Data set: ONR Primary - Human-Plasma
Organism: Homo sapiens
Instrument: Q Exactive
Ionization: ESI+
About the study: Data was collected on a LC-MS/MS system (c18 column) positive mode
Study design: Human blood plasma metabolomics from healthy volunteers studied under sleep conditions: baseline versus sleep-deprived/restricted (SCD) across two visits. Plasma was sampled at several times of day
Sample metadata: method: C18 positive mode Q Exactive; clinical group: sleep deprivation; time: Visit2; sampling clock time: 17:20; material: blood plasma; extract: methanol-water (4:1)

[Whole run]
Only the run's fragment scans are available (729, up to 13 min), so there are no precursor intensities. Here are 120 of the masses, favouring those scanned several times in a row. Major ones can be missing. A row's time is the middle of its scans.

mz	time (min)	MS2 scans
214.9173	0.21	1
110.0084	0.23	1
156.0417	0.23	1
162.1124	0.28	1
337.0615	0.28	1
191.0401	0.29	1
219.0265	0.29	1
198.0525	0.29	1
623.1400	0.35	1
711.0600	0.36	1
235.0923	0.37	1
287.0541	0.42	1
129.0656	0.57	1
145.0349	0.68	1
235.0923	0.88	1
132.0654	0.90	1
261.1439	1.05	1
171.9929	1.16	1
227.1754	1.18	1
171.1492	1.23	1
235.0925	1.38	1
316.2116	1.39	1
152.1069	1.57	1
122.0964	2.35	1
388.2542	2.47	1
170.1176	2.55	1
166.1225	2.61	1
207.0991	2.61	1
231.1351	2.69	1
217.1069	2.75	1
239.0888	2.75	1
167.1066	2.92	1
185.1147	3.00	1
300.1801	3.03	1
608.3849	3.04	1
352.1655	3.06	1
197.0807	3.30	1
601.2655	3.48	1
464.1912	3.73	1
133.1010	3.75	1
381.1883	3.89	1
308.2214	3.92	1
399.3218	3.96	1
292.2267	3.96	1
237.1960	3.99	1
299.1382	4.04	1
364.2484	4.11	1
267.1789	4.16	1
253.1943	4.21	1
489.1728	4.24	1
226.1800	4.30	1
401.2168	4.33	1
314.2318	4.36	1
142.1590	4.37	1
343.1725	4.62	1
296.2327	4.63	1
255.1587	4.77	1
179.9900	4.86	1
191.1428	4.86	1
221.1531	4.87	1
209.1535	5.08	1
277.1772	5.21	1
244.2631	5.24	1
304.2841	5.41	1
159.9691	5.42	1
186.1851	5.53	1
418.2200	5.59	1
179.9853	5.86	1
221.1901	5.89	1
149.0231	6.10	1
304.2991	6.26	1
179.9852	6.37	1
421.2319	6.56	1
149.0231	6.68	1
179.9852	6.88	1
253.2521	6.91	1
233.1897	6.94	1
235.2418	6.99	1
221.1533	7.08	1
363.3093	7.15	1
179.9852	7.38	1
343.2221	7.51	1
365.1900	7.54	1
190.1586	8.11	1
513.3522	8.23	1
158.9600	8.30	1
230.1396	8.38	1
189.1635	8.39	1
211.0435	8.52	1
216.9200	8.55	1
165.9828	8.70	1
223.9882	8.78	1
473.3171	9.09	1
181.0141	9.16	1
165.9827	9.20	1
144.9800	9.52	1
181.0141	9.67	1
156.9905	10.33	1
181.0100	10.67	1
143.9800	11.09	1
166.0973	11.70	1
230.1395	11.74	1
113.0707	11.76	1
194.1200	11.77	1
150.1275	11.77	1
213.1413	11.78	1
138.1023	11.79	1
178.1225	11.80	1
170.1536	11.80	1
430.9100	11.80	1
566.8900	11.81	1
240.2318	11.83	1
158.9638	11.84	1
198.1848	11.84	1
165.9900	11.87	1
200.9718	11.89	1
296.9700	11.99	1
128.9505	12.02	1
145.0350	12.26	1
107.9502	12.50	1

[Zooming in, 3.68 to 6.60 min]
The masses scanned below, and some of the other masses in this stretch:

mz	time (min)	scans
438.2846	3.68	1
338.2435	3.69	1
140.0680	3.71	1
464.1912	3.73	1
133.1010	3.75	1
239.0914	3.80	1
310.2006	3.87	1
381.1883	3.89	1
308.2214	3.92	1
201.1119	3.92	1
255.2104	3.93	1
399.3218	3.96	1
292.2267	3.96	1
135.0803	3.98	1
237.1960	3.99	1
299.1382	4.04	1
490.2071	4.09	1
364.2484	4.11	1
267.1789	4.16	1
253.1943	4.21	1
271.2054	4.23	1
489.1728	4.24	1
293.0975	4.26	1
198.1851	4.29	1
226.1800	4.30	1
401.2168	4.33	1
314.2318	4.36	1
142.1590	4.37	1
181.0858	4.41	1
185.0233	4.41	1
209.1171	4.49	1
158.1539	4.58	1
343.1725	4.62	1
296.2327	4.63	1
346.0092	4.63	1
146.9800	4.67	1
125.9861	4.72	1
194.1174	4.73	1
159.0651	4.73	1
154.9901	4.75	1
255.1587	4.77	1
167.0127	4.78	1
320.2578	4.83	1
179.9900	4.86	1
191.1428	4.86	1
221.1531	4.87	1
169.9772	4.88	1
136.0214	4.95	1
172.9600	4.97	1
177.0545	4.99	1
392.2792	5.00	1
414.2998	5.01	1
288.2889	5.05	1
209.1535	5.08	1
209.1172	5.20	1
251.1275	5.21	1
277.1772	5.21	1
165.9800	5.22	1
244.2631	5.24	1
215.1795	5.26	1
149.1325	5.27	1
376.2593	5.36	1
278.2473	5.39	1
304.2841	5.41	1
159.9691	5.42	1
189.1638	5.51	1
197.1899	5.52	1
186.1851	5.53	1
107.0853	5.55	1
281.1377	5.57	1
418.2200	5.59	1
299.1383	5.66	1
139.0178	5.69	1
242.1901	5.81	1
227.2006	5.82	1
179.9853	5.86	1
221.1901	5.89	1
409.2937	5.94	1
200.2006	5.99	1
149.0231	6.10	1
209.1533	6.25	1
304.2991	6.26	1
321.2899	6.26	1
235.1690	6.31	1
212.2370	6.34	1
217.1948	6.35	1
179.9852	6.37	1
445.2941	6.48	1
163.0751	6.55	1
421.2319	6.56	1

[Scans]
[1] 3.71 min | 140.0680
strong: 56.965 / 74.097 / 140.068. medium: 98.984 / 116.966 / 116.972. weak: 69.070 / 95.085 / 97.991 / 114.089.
Best ion formula, uncertain: C5H11NNaO2+. This spectrum alone may not be enough to confirm it. Much of the strong signal is not assigned to this ion.

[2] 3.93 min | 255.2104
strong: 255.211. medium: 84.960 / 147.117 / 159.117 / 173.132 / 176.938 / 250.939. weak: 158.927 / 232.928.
Composition C19H27+; not identified further. This scan alone may not settle the call. Estimated probability 0.98.
Possible structures for C19H30O2 [M+H-2H2O]+ (probability): CC12CCC3C(CCC4CC(O)CCC43C)C1=CCC2O (0.06) | CC12C=CCC1C1C(O)CC3CC(O)CCC3(C)C1CC2 (0.05) | not listed (0.89)
Peaks: 255.211 precursor | 173.132 C13H17+ (C6H10 lost) | 159.117 C12H15+ (C7H12 lost) | 147.117 C11H15+ (C8H12 lost)

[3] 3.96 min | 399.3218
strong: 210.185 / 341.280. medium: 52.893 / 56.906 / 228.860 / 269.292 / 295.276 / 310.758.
Tentative formulas, best first: C22H43N2O4+ 0.38. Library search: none.

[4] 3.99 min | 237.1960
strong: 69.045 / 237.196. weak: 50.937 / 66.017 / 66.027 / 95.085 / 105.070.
Likely formula C14H24N2O ([M+H]+, ion C14H25N2O+). Estimated probability 0.89.
Peaks: 237.196 precursor | 105.070 C8H9+ (C6H16N2O lost) | 95.085 C7H11+ (C7H14N2O lost) | 69.045 C3H5N2+ (C11H20O lost)

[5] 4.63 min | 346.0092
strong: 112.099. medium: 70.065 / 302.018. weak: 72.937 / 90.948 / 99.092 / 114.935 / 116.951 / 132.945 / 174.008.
By mass alone: 99.092 C5H11N2+, 70.065 C4H8N+. Formula: undetermined. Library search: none.

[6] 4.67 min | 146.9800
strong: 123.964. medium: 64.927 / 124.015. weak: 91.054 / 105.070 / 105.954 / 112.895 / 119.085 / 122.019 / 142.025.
Reads as inorganic or metal-containing ion. This scan alone may not settle the call. Estimated probability 0.78.

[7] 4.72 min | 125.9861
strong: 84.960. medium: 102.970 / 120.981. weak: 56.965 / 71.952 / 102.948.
Probably not a sample metabolite as such: calcium adduct ion, CaC3H4NO2+. Estimated probability 0.65.

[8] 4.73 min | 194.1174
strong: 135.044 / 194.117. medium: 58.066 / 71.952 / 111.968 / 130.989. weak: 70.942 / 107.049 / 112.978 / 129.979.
Likely formula C11H16NO2 ([M]+, ion C11H16NO2+). Estimated probability 0.81.
Possible structures for C11H16NO2 [M]+ (probability): (4-carboxyphenyl)methyl-trimethylazanium, C[N+](C)(C)Cc1ccc(C(=O)O)cc1 (0.48) | (3-carboxyphenyl)methyl-trimethylazanium, C[N+](C)(C)Cc1cccc(C(=O)O)c1 (0.03) | not listed (0.49)
Peaks: 194.117 precursor | 135.044 C8H7O2+ (C3H9N lost) | 107.049 C7H7O+ (C4H9NO lost) | 58.066 C3H8N+ (C8H8O2 lost)

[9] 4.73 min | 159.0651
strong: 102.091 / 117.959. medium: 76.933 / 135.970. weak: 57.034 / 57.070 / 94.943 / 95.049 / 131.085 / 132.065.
Reads as inorganic or metal-containing ion. This scan alone may not settle the call. Estimated probability 0.78.

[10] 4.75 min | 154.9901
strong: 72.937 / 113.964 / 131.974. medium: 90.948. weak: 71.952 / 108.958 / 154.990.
Reads as inorganic or metal-containing ion. Estimated probability 0.80.

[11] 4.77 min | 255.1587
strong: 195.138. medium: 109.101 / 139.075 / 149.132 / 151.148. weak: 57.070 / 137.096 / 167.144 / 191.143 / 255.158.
Likely formula C14H22O4 ([M+H]+, ion C14H23O4+). Estimated probability 0.90.
Peaks: 255.158 precursor | 195.138 C12H19O2+ (C2H4O2 lost) | 191.143 C13H19O+ (CH2O2 + H2O lost) | 167.144 C11H19O+ (C3H4O3 lost) | 151.148 C11H19+ (C3H4O4 lost) | 149.132 C11H17+ (C3H6O4 lost) | 139.075 C8H11O2+ (C6H12O2 lost) | 137.096 C9H13O+ (C5H10O3 lost) | 109.101 C8H13+ (C6H10O4 lost) | 57.070 C4H9+ (C10H14O4 lost)

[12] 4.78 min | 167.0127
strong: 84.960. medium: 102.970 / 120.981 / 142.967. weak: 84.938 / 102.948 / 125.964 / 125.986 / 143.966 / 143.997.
Reads as inorganic or metal-containing ion. Estimated probability 0.80.

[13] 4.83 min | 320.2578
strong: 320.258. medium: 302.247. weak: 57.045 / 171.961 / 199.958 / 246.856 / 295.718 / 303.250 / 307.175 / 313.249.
Composition C20H34NO2+; not identified further. Estimated probability 0.93.
Possible structures for C20H33NO2 [M+H]+ (probability): CC(O)C1CCC2C3CCC4NC(=O)CCC4(C)C3CCC12C (0.09) | CC12CCCC1C1CCC3CC(=O)NC(CO)CC3(C)C1CC2 (0.03) | not listed (0.88)
Peaks: 320.258 precursor | 302.247 C20H32NO+ (H2O lost)

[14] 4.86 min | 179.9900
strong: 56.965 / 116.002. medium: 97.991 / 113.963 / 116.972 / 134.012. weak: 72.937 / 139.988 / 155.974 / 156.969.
Reads as inorganic or metal-containing ion. Estimated probability 0.80.

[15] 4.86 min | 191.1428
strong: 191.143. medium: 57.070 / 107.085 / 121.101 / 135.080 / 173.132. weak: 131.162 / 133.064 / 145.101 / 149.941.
Composition C13H19O+; not identified further. Estimated probability 1.00.
Peaks: 191.143 precursor | 173.132 C13H17+ (H2O lost) | 145.101 C11H13+ (C2H6O lost) | 135.080 C9H11O+ (C4H8 lost) | 133.064 C9H9O+ (C4H10 lost) | 121.101 C9H13+ (C4H6O lost) | 107.085 C8H11+ (C5H8O lost) | 57.070 C4H9+ (C9H10O lost)

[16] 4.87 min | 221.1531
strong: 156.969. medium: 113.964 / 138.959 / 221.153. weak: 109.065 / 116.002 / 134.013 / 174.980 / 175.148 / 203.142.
Best ion formula, uncertain: C14H21O2+. Much of the strong signal is not assigned to this ion.

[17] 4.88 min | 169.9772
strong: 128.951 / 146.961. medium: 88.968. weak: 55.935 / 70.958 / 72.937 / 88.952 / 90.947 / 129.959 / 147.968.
Reads as inorganic or metal-containing ion. Estimated probability 0.80.

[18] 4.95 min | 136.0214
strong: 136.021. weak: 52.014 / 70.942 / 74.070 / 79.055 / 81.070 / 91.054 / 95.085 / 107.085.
Best ion formula, uncertain: C7H6NS+. This scan alone may not settle the call.

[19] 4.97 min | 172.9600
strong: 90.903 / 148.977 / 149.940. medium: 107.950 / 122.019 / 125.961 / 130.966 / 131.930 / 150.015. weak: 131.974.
Reads as inorganic or metal-containing ion. Estimated probability 0.80.

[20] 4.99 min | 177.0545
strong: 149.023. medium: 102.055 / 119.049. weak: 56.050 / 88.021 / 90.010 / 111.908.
Likely Monoethyl phthalate, CCOC(=O)c1ccccc1C(=O)O (C10H10O4, [M+H-H2O]+). Estimated probability 0.72.
Possible structures for C10H10O4 [M+H-H2O]+ (probability): Monoethyl phthalate, CCOC(=O)c1ccccc1C(=O)O (0.72) | not listed (0.28)
Peaks: 149.023 C8H5O3+ (C2H4 lost) | 119.049 C8H7O+ (C2H2O2 lost)

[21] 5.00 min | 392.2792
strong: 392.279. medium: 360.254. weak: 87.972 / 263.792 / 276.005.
Best ion formula, uncertain: C23H38NO4+. Estimated probability 0.90. Class: Prenol lipids.
Possible structures for C23H37NO4 [M+H]+ (probability): CCN1CC2(C)CCC(OC)C34C5CC6C(OC)CC(O)(C(CC23)C14)C5C6O (0.40) | CCN1CC2(COC)CCCC34C5CC6C(OC)CC(O)(C(CC23)C14)C5C6O (0.09) | CCN1CC2CCC(OC)C34C2CC(C)(C13)C1(O)CC(OC)C2CC4C1C2O (0.05) | not listed (0.46)
Peaks: 392.279 precursor | 360.254 C22H34NO3+ (CH4O lost)

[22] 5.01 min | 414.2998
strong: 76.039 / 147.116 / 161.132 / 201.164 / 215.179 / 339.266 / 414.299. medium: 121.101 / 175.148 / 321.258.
C26H43NO5, seen as [M+H-2H2O]+. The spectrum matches Glycoursodeoxycholic acid, CC(CCC(=O)NCC(=O)O)C1CCC2C3C(O)CC4CC(O)CCC4(C)C3CCC12C (MSI level 2). The isomer glycodeoxycholic acid (CC(CCC(=O)NCC(=O)O)C1CCC2C3CCC4CC(O)CCC4(C)C3CC(O)C12C) fits about as well.
Peaks: 414.299 precursor | 321.258 C24H33+ (C2H7NO3 lost) | 215.179 C16H23+ (C10H17NO3 lost) | 201.164 C15H21+ | 175.148 C13H19+ | 161.132 C12H17+ | 147.116 C11H15+ | 121.101 C9H13+ | 76.039 C2H6NO2+

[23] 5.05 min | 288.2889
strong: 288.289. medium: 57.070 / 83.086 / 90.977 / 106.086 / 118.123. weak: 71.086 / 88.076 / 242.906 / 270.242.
Best ion formula, uncertain: C17H38NO2+. Estimated probability 0.90.
Possible structures for C17H34O2 [M+NH4]+ (probability): Methyl hexadecanoate, CCCCCCCCCCCCCCCC(=O)OC (0.25) | FA 17:0, CCCCCCCCCCCCCCCCC(=O)O (0.11) | 6,14-dimethylpentadecanoic acid, CC(C)CCCCCCCC(C)CCCCC(=O)O (0.05) | not listed (0.59)
Peaks: 288.289 precursor | 118.123 C6H16NO+ (C11H22O lost) | 106.086 C4H12NO2+ (C13H26 lost) | 88.076 C4H10NO+ | 83.086 C6H11+ | 71.086 C5H11+ | 57.070 C4H9+

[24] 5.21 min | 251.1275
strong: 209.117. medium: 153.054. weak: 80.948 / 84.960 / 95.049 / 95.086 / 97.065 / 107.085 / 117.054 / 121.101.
Composition C14H19O4+; not identified further. Estimated probability 1.00.
Possible structures (probability): CCCCCc1oc(CCC(=O)O)c(C(=O)O)c1C as [M+H-H2O]+ (0.12) | (7-methoxy-2,2-dimethyl-3,4-dihydrochromen-6-yl) acetate, COc1cc2c(cc1OC(C)=O)CCC(C)(C)O2 as [M+H]+ (0.10) | not listed (0.78)
Peaks: 209.117 C12H17O3+ (C2H2O lost) | 153.054 C8H9O3+ (C6H10O lost) | 121.101 C9H13+ (C5H6O4 lost) | 95.086 C7H11+ (C7H8O4 lost)

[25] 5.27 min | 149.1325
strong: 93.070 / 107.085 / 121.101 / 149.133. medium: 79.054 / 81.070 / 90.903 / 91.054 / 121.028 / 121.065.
Composition C11H17+; not identified further. Estimated probability 1.00.
Peaks: 149.133 precursor | 121.101 C9H13+ (C2H4 lost) | 107.085 C8H11+ (C3H6 lost) | 93.070 C7H9+ (C4H8 lost) | 91.054 C7H7+ (C4H10 lost) | 81.070 C6H9+ (C5H8 lost) | 79.054 C6H7+ (C5H10 lost)

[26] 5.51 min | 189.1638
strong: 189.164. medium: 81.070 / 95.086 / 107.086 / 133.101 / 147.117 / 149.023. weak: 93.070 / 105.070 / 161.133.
Composition C14H21+; not identified further. Estimated probability 1.00.
Peaks: 189.164 precursor | 161.133 C12H17+ (C2H4 lost) | 147.117 C11H15+ (C3H6 lost) | 133.101 C10H13+ (C4H8 lost) | 107.086 C8H11+ (C6H10 lost) | 105.070 C8H9+ (C6H12 lost) | 95.086 C7H11+ (C7H10 lost) | 93.070 C7H9+ (C7H12 lost) | 81.070 C6H9+ (C8H12 lost)

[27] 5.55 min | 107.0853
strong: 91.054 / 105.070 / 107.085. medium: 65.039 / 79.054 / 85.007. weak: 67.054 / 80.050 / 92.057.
Composition C8H11+; not identified further. Estimated probability 1.00.
Peaks: 107.085 precursor | 91.054 C7H7+ (CH4 lost) | 79.054 C6H7+ (C2H4 lost) | 65.039 C5H5+ (C3H6 lost)

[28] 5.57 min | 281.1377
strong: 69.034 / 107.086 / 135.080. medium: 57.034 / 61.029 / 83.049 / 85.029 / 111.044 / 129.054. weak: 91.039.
Composition C15H21O5+; not identified further. Estimated probability 1.00.
Possible structures for C15H22O6 [M+H-H2O]+ (probability): Cc1ccc(C2OC(CO)C(O)C(C(O)CO)O2)cc1C (0.27) | Cc1ccc(C2OCC(O)C(C(O)C(O)CO)O2)cc1C (0.09) | Cc1ccc(C2OCC(O)C(C(O)C(O)CO)O2)c(C)c1 (0.07) | not listed (0.57)
Peaks: 135.080 C9H11O+ (C6H10O4 lost) | 129.054 C6H9O3+ (C9H12O2 lost) | 111.044 C6H7O2+ (C9H14O3 lost) | 107.086 C8H11+ (C7H10O5 lost) | 91.039 C3H7O3+ (C12H14O2 lost) | 85.029 C4H5O2+ (C11H16O3 lost) | 83.049 C5H7O+ (C10H14O4 lost) | 69.034 C4H5O+ | 61.029 C2H5O2+ | 57.034 C3H5O+

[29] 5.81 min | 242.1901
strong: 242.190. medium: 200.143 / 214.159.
Composition C17H24N+; not identified further. Estimated probability 0.99.
Peaks: 242.190 precursor | 214.159 C15H20N+ (C2H4 lost) | 200.143 C14H18N+ (C3H6 lost)

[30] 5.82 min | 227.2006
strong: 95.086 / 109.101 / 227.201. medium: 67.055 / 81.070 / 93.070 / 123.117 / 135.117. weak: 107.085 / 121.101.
Composition C14H27O2+; not identified further. Estimated probability 1.00.
Peaks: 227.201 precursor | 123.117 C9H15+ (C5H12O2 lost) | 121.101 C9H13+ | 109.101 C8H13+ (C6H14O2 lost) | 107.085 C8H11+ | 95.086 C7H11+ (C7H16O2 lost) | 93.070 C7H9+ | 81.070 C6H9+ (C8H18O2 lost) | 67.055 C5H7+ (C9H20O2 lost)

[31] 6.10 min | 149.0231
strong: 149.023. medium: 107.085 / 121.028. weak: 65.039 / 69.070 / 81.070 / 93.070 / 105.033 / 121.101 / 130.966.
Composition C8H5O3+; not identified further. Estimated probability 1.00.
Peaks: 149.023 precursor | 121.028 C7H5O2+ (CO lost) | 105.033 C7H5O+ (CO2 lost) | 65.039 C5H5+ (C3O3 lost)

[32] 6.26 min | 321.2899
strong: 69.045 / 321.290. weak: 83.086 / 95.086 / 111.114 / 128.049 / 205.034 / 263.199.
Best ion formula, uncertain: C20H37N2O+. Estimated probability 0.77.
Peaks: 321.290 precursor | 95.086 C7H11+ | 83.086 C6H11+ | 69.045 C3H5N2+

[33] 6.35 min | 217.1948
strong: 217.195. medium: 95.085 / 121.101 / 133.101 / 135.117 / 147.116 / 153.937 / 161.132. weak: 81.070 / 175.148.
Composition C16H25+; not identified further. Estimated probability 1.00.
Peaks: 217.195 precursor | 175.148 C13H19+ (C3H6 lost) | 161.132 C12H17+ (C4H8 lost) | 147.116 C11H15+ (C5H10 lost) | 135.117 C10H15+ (C6H10 lost) | 133.101 C10H13+ (C6H12 lost) | 121.101 C9H13+ (C7H12 lost) | 95.085 C7H11+ (C9H14 lost) | 81.070 C6H9+ (C10H16 lost)

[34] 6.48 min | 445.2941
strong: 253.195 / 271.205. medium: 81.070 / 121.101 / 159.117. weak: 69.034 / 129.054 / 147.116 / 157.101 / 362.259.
Likely formula C27H40O5 ([M+H]+, ion C27H41O5+). Estimated probability 0.93. Class: Steroids and steroid derivatives.
Peaks: 271.205 C19H27O+ (C8H14O4 lost) | 253.195 C19H25+ (C8H16O5 lost) | 159.117 C12H15+ | 157.101 C12H13+ | 129.054 C6H9O3+ | 121.101 C9H13+ | 81.070 C6H9+ | 69.034 C4H5O+

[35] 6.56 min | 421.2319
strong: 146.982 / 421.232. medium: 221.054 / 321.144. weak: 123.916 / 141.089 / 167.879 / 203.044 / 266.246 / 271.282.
Likely formula C18H39O7P ([M+Na]+, ion C18H39NaO7P+). Estimated probability 1.00.
Possible structures for C18H39O7P [M+Na]+ (probability): Tri(butoxyethyl)phosphate, CCCCOCCOP(=O)(OCCOCCCC)OCCOCCCC (0.17) | not listed (0.83)
Peaks: 421.232 precursor | 321.144 C12H27NaO6P+ (C6H12O lost) | 221.054 C6H15NaO5P+ | 203.044 C6H13NaO4P+ | 146.982 C2H5NaO4P+ | 141.089 C6H14NaO2+

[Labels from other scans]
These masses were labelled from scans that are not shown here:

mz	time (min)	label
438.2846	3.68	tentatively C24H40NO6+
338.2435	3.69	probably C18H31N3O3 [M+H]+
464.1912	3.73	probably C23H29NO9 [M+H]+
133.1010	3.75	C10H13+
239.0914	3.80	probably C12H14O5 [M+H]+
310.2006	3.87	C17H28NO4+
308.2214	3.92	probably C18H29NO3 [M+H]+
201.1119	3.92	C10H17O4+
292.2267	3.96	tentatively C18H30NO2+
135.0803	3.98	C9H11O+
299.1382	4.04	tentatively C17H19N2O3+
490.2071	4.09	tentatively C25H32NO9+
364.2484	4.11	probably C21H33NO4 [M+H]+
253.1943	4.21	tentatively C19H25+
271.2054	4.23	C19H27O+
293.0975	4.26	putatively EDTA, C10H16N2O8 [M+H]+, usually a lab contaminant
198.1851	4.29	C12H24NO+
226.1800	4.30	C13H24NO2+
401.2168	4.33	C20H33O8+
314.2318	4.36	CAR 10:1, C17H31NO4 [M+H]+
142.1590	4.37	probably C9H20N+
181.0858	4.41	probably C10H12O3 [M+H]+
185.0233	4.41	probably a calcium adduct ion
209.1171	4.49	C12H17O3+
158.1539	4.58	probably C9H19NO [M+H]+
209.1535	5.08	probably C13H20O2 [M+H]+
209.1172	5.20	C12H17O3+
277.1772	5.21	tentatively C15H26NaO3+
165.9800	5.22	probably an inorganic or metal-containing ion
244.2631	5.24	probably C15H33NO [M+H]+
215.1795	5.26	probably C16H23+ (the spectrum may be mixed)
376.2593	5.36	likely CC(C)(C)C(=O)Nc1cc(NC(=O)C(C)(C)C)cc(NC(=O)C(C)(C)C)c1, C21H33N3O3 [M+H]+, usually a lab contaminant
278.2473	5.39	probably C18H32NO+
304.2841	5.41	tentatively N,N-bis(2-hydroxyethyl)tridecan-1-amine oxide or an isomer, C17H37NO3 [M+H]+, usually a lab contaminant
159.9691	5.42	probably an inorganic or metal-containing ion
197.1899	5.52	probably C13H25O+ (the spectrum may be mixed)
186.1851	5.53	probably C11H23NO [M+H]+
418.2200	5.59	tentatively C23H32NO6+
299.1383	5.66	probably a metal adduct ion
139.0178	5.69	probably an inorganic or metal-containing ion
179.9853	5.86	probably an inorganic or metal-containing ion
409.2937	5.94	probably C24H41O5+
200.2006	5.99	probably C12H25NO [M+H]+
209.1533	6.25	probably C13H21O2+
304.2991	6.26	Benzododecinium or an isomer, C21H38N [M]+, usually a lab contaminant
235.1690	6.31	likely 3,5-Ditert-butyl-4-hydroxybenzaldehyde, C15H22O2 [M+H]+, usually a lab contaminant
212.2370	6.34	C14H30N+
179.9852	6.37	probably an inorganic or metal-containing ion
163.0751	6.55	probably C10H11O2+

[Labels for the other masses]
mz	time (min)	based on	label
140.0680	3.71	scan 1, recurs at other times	tentatively C5H11NNaO2+ (the spectrum may be mixed) (perhaps background, or a peak's tail)
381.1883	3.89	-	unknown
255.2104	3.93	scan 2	probably C19H27+
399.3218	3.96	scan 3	unknown
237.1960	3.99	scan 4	probably C14H24N2O [M+H]+
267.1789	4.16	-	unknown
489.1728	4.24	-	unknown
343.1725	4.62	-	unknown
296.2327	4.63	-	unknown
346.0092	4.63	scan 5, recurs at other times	unknown (perhaps background, or a peak's tail)
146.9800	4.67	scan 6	probably an inorganic or metal-containing ion
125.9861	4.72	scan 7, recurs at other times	probably a calcium adduct ion (perhaps background, or a peak's tail)
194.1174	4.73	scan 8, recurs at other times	probably C11H16NO2 [M]+ (perhaps background, or a peak's tail)
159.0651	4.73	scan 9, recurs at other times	probably an inorganic or metal-containing ion (perhaps background, or a peak's tail)
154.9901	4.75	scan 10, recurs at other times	probably an inorganic or metal-containing ion (perhaps background, or a peak's tail)
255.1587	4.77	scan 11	probably C14H22O4 [M+H]+
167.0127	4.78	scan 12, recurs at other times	probably an inorganic or metal-containing ion (perhaps background, or a peak's tail)
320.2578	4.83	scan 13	C20H34NO2+
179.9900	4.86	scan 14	probably an inorganic or metal-containing ion
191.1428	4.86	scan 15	C13H19O+
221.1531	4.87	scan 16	tentatively C14H21O2+ (the spectrum may be mixed)
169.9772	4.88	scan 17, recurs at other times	probably an inorganic or metal-containing ion (perhaps background, or a peak's tail)
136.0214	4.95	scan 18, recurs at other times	tentatively C7H6NS+ (perhaps background, or a peak's tail)
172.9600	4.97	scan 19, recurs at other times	probably an inorganic or metal-containing ion (perhaps background, or a peak's tail)
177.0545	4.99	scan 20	likely Monoethyl phthalate, C10H10O4 [M+H-H2O]+, usually a lab contaminant
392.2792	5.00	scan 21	tentatively C23H38NO4+
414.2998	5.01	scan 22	putatively Glycoursodeoxycholic acid or an isomer, C26H43NO5 [M+H-2H2O]+
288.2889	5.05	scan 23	tentatively C17H38NO2+
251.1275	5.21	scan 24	C14H19O4+
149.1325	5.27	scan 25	C11H17+
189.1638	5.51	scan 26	C14H21+
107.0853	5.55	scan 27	C8H11+
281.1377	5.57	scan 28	C15H21O5+
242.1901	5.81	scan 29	C17H24N+
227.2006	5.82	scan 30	C14H27O2+
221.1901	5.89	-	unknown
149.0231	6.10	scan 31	C8H5O3+
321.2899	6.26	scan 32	tentatively C20H37N2O+
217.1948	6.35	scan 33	C16H25+
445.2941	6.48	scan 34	probably C27H40O5 [M+H]+
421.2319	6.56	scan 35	probably C18H39O7P [M+Na]+